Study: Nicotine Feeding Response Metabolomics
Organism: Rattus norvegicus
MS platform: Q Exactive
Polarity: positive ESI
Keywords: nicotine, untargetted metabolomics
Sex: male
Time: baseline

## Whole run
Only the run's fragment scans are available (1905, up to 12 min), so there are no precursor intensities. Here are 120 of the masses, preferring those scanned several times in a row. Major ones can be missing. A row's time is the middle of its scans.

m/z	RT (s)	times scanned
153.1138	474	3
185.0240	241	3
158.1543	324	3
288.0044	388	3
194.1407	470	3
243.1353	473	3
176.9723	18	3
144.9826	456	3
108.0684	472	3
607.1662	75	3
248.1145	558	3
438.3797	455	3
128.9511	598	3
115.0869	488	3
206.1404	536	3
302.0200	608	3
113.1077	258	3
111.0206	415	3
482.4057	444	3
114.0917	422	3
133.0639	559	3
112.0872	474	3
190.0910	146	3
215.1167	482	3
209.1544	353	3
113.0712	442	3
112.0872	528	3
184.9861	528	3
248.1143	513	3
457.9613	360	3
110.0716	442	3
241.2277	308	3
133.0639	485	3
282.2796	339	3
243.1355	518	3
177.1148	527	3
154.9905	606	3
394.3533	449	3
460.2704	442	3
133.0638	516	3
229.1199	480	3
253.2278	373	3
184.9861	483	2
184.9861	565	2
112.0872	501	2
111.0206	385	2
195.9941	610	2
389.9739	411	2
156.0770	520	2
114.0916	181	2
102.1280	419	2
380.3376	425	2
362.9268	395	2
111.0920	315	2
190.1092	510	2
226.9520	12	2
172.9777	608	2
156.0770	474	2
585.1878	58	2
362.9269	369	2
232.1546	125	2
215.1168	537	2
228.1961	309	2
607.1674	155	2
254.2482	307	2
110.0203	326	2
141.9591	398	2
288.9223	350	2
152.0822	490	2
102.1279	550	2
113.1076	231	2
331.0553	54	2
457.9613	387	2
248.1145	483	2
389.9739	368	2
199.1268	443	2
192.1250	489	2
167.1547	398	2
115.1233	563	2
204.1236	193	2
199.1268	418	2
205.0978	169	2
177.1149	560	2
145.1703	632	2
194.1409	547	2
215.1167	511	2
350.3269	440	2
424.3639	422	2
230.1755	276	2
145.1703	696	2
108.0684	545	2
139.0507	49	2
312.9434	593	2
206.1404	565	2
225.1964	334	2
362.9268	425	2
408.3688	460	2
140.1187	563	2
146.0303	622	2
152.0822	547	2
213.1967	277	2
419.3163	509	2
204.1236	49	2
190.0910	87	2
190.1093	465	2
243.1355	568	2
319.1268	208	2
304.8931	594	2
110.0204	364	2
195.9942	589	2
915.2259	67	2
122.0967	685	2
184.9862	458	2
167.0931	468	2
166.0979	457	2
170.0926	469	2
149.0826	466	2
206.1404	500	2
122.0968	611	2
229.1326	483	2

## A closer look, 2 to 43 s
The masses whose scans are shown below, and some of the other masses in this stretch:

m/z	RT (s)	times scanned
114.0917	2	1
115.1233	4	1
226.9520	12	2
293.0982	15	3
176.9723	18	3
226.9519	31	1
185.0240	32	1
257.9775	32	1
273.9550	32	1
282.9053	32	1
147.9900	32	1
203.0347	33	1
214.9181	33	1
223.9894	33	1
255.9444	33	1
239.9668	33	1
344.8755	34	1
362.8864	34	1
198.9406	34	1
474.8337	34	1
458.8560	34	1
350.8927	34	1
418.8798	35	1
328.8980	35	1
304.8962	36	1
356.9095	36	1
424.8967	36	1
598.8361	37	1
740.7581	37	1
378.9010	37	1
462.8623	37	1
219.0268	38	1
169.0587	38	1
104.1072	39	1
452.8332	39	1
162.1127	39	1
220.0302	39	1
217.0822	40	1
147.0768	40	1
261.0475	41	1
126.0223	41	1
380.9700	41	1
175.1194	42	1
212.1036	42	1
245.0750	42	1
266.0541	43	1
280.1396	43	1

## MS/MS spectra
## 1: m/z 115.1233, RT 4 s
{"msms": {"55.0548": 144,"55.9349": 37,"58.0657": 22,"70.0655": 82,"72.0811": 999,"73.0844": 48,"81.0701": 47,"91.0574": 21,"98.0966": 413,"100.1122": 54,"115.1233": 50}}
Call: C6H15N2+; most likely C6H14N2 as [M+H]+. No structure assigned.
Annotated peaks:
115.1233: precursor
98.0966: C6H12N+ (loss of NH3)
72.0811: C4H10N+ (loss of C2H5N)
70.0655: C4H8N+ (loss of C2H7N)
55.0548: C4H7+ (loss of C2H8N2)
Structure candidates for C6H14N2 [M+H]+, most likely first:
0.11 2-(butylideneamino)ethanamine, CCCC=NCCN
0.03 2,3-dimethylpiperazine, CC1NCCNC1C
0.86 something else

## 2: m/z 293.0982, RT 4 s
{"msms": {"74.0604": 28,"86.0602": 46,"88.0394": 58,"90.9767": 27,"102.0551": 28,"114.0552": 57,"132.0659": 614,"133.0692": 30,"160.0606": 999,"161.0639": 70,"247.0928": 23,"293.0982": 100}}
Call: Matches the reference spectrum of EDTA. Formula C10H16N2O8, ion [M+H]+, structure O=C(O)CN(CCN(CC(=O)O)CC(=O)O)CC(=O)O. (Organic acids and derivatives > Carboxylic acids and derivatives).
Annotated peaks:
293.0982: precursor
247.0928: C9H15N2O6+ (loss of CH2O2)
160.0606: C6H10NO4+ (piece *CCN(CC(=O)O)CC(=O)O)
132.0659: C5H10NO3+ (loss of C5H7NO5)
114.0552: C5H8NO2+ (loss of C5H9NO6)
102.0551: C4H8NO2+ (loss of C6H9NO6)
88.0394: C3H6NO2+
86.0602: C4H8NO+
74.0604: C3H8NO+

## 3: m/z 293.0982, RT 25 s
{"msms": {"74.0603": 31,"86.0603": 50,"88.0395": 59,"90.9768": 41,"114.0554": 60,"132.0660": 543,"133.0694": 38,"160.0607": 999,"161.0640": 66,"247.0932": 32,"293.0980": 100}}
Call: Putatively EDTA (C10H16N2O8, [M+H]+): O=C(O)CN(CCN(CC(=O)O)CC(=O)O)CC(=O)O A positional isomer or stereoisomer could give the same spectrum. Class: Organic acids and derivatives / Carboxylic acids and derivatives.
Annotated peaks:
293.0980: precursor
247.0932: C9H15N2O6+ (loss of CH2O2)
160.0607: C6H10NO4+ (piece *CCN(CC(=O)O)CC(=O)O)
132.0660: C5H10NO3+ (loss of C5H7NO5)
114.0554: C5H8NO2+ (loss of C5H9NO6)
88.0395: C3H6NO2+
86.0603: C4H8NO+
74.0603: C3H8NO+

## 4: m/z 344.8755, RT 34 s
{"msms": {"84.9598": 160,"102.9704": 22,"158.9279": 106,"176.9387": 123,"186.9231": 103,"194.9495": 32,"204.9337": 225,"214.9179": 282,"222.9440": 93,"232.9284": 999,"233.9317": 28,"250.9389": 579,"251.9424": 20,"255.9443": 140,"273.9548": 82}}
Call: Reads as inorganic or metal-containing ion.

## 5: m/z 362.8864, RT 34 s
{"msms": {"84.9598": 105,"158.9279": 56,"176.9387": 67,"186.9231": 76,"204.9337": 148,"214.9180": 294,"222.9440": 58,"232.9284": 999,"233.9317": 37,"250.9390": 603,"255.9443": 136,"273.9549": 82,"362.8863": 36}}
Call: Reads as inorganic or metal-containing ion.

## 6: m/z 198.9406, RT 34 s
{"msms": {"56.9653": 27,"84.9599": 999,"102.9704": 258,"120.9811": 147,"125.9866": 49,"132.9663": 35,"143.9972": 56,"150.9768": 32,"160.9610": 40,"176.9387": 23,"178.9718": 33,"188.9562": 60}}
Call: Reads as inorganic or metal-containing ion.

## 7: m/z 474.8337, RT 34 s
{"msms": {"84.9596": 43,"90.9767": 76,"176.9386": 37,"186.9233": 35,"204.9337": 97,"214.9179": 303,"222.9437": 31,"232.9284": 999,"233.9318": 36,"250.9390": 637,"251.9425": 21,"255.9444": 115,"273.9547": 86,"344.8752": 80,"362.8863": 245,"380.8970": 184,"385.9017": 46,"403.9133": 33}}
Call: Reads as inorganic or metal-containing ion.

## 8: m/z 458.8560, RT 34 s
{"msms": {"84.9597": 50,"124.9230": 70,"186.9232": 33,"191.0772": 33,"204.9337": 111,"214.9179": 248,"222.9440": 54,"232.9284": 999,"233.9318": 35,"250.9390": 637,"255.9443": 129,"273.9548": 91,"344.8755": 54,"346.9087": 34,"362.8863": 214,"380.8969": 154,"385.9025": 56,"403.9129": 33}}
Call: Reads as inorganic or metal-containing ion.

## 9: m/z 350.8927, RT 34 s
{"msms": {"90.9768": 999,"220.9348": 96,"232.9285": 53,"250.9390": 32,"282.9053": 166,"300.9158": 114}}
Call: Reads as inorganic or metal-containing ion.

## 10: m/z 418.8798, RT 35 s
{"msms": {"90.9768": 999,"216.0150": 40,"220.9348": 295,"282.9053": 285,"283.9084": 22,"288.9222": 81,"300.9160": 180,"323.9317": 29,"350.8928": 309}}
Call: Reads as inorganic or metal-containing ion.

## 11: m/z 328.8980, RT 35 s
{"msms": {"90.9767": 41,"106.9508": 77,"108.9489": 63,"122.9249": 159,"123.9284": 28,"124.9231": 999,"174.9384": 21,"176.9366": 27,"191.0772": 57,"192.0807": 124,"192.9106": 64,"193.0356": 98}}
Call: Reads as inorganic or metal-containing ion.

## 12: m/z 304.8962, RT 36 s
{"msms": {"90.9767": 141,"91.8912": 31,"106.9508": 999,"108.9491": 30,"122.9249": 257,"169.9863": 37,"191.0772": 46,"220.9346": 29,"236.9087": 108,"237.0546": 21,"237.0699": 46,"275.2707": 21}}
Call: Reads as inorganic or metal-containing ion.

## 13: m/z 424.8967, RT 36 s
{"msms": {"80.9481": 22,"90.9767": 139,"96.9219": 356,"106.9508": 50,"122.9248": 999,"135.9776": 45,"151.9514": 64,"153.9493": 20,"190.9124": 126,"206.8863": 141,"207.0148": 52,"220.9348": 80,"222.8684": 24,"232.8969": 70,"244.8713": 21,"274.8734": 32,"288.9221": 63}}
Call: Reads as inorganic or metal-containing ion.

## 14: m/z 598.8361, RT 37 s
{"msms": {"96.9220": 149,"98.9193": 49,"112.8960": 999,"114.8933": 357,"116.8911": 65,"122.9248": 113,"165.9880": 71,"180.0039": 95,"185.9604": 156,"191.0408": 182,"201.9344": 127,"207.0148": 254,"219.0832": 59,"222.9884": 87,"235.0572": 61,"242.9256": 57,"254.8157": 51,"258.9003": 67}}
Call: Reads as inorganic or metal-containing ion.

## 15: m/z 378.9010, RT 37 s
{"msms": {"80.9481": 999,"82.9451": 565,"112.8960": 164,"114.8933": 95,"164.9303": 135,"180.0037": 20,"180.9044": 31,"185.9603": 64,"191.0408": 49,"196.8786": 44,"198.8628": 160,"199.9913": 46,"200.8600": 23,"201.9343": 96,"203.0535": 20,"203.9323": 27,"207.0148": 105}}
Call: Reads as inorganic or metal-containing ion.

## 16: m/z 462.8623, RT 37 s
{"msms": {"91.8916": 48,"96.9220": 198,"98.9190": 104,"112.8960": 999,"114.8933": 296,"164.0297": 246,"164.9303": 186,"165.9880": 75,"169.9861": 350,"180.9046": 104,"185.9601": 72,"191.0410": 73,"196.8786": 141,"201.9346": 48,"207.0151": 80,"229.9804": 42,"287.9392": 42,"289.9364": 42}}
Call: Reads as inorganic or metal-containing ion.

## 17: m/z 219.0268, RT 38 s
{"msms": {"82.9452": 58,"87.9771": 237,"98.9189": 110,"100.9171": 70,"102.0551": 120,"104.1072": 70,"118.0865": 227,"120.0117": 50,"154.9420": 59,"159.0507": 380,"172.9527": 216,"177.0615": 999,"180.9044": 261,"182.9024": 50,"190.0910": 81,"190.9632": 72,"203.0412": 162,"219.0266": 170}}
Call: Reads as inorganic or metal-containing ion. A better scan would help confirm this.

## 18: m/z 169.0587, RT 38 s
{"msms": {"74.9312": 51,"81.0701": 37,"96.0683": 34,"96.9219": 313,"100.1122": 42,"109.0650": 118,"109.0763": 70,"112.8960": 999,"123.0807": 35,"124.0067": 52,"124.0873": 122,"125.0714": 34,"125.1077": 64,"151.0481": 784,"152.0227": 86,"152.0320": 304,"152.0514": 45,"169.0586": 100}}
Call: C5H10N2NaO3+; most likely C5H10N2O3 as [M+Na]+. No structure assigned. Much of the strong signal is not assigned to this ion.

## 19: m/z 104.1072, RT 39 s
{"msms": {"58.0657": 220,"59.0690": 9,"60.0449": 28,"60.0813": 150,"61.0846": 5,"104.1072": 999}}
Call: Best structure, with high confidence: Choline, C[N+](C)(C)CCO (C5H14NO, [M]+). Class: Organonitrogen compounds.
Annotated peaks:
104.1072: precursor
60.0813: C3H10N+ protonated trimethylamine
60.0449: C2H6NO+ (loss of C3H8)
58.0657: C3H8N+ dimethyliminium
Structure candidates for C5H14NO [M]+, most likely first:
0.92 Choline, C[N+](C)(C)CCO
0.08 something else

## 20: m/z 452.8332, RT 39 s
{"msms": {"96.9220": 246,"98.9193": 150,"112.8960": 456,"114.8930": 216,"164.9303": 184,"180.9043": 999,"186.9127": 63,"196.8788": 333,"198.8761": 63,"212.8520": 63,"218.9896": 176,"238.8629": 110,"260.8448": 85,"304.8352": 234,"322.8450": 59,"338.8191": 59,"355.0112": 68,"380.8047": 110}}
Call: Reads as inorganic or metal-containing ion.

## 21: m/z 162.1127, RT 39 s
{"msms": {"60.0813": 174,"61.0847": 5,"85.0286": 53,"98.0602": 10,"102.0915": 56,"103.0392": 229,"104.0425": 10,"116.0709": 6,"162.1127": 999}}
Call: Ion formula C7H16NO3+; adduct and structure open.
Annotated peaks:
162.1127: precursor
103.0392: C4H7O3+ (loss of C3H9N)
102.0915: C5H12NO+ (loss of C2H4O2)
98.0602: C5H8NO+
85.0286: C4H5O2+
60.0813: C3H10N+ (loss of C4H6O3)

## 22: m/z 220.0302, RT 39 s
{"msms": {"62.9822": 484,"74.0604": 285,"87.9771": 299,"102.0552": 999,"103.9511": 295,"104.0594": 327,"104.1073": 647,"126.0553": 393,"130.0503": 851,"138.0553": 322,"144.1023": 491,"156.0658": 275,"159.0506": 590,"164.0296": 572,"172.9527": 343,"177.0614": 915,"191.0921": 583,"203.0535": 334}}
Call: No confident match or formula.

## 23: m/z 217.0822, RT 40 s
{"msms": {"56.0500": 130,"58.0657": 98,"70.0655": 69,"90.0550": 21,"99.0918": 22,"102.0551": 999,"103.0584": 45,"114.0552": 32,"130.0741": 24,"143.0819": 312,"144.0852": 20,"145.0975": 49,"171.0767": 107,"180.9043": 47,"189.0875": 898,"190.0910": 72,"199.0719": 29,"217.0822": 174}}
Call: C8H13N2O5+; most likely C8H12N2O5 as [M+H]+. No structure assigned. Class: Carboxylic acids and derivatives.
Annotated peaks:
217.0822: precursor
189.0875: C7H13N2O4+ (loss of CO)
171.0767: C7H11N2O3+ (loss of CH2O2)
145.0975: C6H13N2O2+ (loss of C2O3)
143.0819: C6H11N2O2+ (loss of C2H2O3)
102.0551: C4H8NO2+ (loss of C4H5NO3)
70.0655: C4H8N+ (loss of C4H5NO5)
58.0657: C3H8N+ (loss of C5H5NO5)
56.0500: C3H6N+ (loss of C5H7NO5)
Structure candidates, most likely first:
0.19 2-[4-(carboxymethyl)-3-oxopiperazin-1-yl]acetic acid, O=C(O)CN1CCN(CC(=O)O)C(=O)C1 as [M+H]+
0.13 Ethylenediaminetriacetic acid, O=C(O)CNCCN(CC(=O)O)CC(=O)O as [M+H-H2O]+
0.03 CC(C(=O)O)N1CC(C(=O)O)NCC1=O as [M+H]+ (in silico)
0.65 something else

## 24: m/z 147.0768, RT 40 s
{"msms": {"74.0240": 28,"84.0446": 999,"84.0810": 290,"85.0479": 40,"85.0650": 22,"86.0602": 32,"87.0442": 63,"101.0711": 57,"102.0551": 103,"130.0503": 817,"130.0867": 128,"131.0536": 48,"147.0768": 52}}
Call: Appears at about the same time as scan 18, and the two masses fit one molecule, C5H10N2O3, as [M+Na]+ there and [M+H]+ here. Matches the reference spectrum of Glutamine. Formula C5H10N2O3, ion [M+H]+, structure N=C(O)CCC(N)C(=O)O. Regioisomers cannot be ruled out by MS2. (Organic acids and derivatives > Carboxylic acids and derivatives).
Annotated peaks:
147.0768: precursor
130.0503: C5H8NO3+ (loss of NH3)
102.0551: C4H8NO2+ (loss of CH3NO)
101.0711: C4H9N2O+ (loss of CH2O2)
84.0446: C4H6NO+ (loss of CH5NO2)

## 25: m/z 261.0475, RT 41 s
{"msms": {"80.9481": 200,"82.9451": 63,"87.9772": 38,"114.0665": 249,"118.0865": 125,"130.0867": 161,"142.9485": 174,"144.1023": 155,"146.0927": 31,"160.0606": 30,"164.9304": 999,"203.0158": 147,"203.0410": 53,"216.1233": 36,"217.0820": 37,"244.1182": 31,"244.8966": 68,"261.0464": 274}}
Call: No annotation.

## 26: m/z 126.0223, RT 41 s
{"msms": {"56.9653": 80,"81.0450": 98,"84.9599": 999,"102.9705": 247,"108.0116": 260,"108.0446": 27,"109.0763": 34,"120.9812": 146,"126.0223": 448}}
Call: Ion formula C2H8NO3S+; adduct and structure open. Much of the strong signal is not assigned to this ion.

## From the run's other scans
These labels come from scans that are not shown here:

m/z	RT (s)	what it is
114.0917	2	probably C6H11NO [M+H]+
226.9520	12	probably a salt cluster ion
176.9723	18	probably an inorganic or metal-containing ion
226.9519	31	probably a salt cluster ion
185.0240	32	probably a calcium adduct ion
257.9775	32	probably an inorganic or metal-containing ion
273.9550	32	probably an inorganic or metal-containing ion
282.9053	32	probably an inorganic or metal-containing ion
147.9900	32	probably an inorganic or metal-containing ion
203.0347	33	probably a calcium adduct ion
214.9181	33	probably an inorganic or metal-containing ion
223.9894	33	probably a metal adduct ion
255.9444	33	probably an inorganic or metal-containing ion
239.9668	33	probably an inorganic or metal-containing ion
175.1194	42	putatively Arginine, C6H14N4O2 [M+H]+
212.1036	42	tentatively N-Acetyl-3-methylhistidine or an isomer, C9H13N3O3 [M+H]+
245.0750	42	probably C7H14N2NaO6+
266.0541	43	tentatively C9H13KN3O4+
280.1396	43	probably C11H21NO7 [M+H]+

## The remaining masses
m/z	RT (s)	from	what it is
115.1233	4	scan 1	probably C6H14N2 [M+H]+
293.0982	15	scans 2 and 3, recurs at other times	putatively EDTA, C10H16N2O8 [M+H]+, usually a lab contaminant (perhaps background, or a peak's tail)
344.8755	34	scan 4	probably an inorganic or metal-containing ion
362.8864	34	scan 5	probably an inorganic or metal-containing ion
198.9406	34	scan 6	probably an inorganic or metal-containing ion
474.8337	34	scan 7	probably an inorganic or metal-containing ion
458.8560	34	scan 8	probably an inorganic or metal-containing ion
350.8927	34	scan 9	probably an inorganic or metal-containing ion
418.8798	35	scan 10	probably an inorganic or metal-containing ion
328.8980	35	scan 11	probably an inorganic or metal-containing ion
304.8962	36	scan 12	probably an inorganic or metal-containing ion
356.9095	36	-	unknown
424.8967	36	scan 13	probably an inorganic or metal-containing ion
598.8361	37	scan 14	probably an inorganic or metal-containing ion
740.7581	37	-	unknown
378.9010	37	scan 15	probably an inorganic or metal-containing ion
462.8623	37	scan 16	probably an inorganic or metal-containing ion
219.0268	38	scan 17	probably an inorganic or metal-containing ion
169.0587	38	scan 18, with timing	probably [M+Na]+ of the molecule that gives 147.0768 (putatively Glutamine)
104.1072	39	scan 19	Choline, C5H14NO [M]+
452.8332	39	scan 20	probably an inorganic or metal-containing ion
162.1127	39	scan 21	C7H16NO3+
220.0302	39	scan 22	unknown
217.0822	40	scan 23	probably C8H12N2O5 [M+H]+
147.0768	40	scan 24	putatively Glutamine, C5H10N2O3 [M+H]+
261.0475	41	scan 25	unknown
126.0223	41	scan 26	probably C2H8NO3S+ (the spectrum may be mixed)
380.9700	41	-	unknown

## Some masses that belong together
- At 40 s, 2 masses probably come from one molecule, putatively Glutamine (C5H10N2O3): 147.0768 [M+H]+ and 169.0587 [M+Na]+.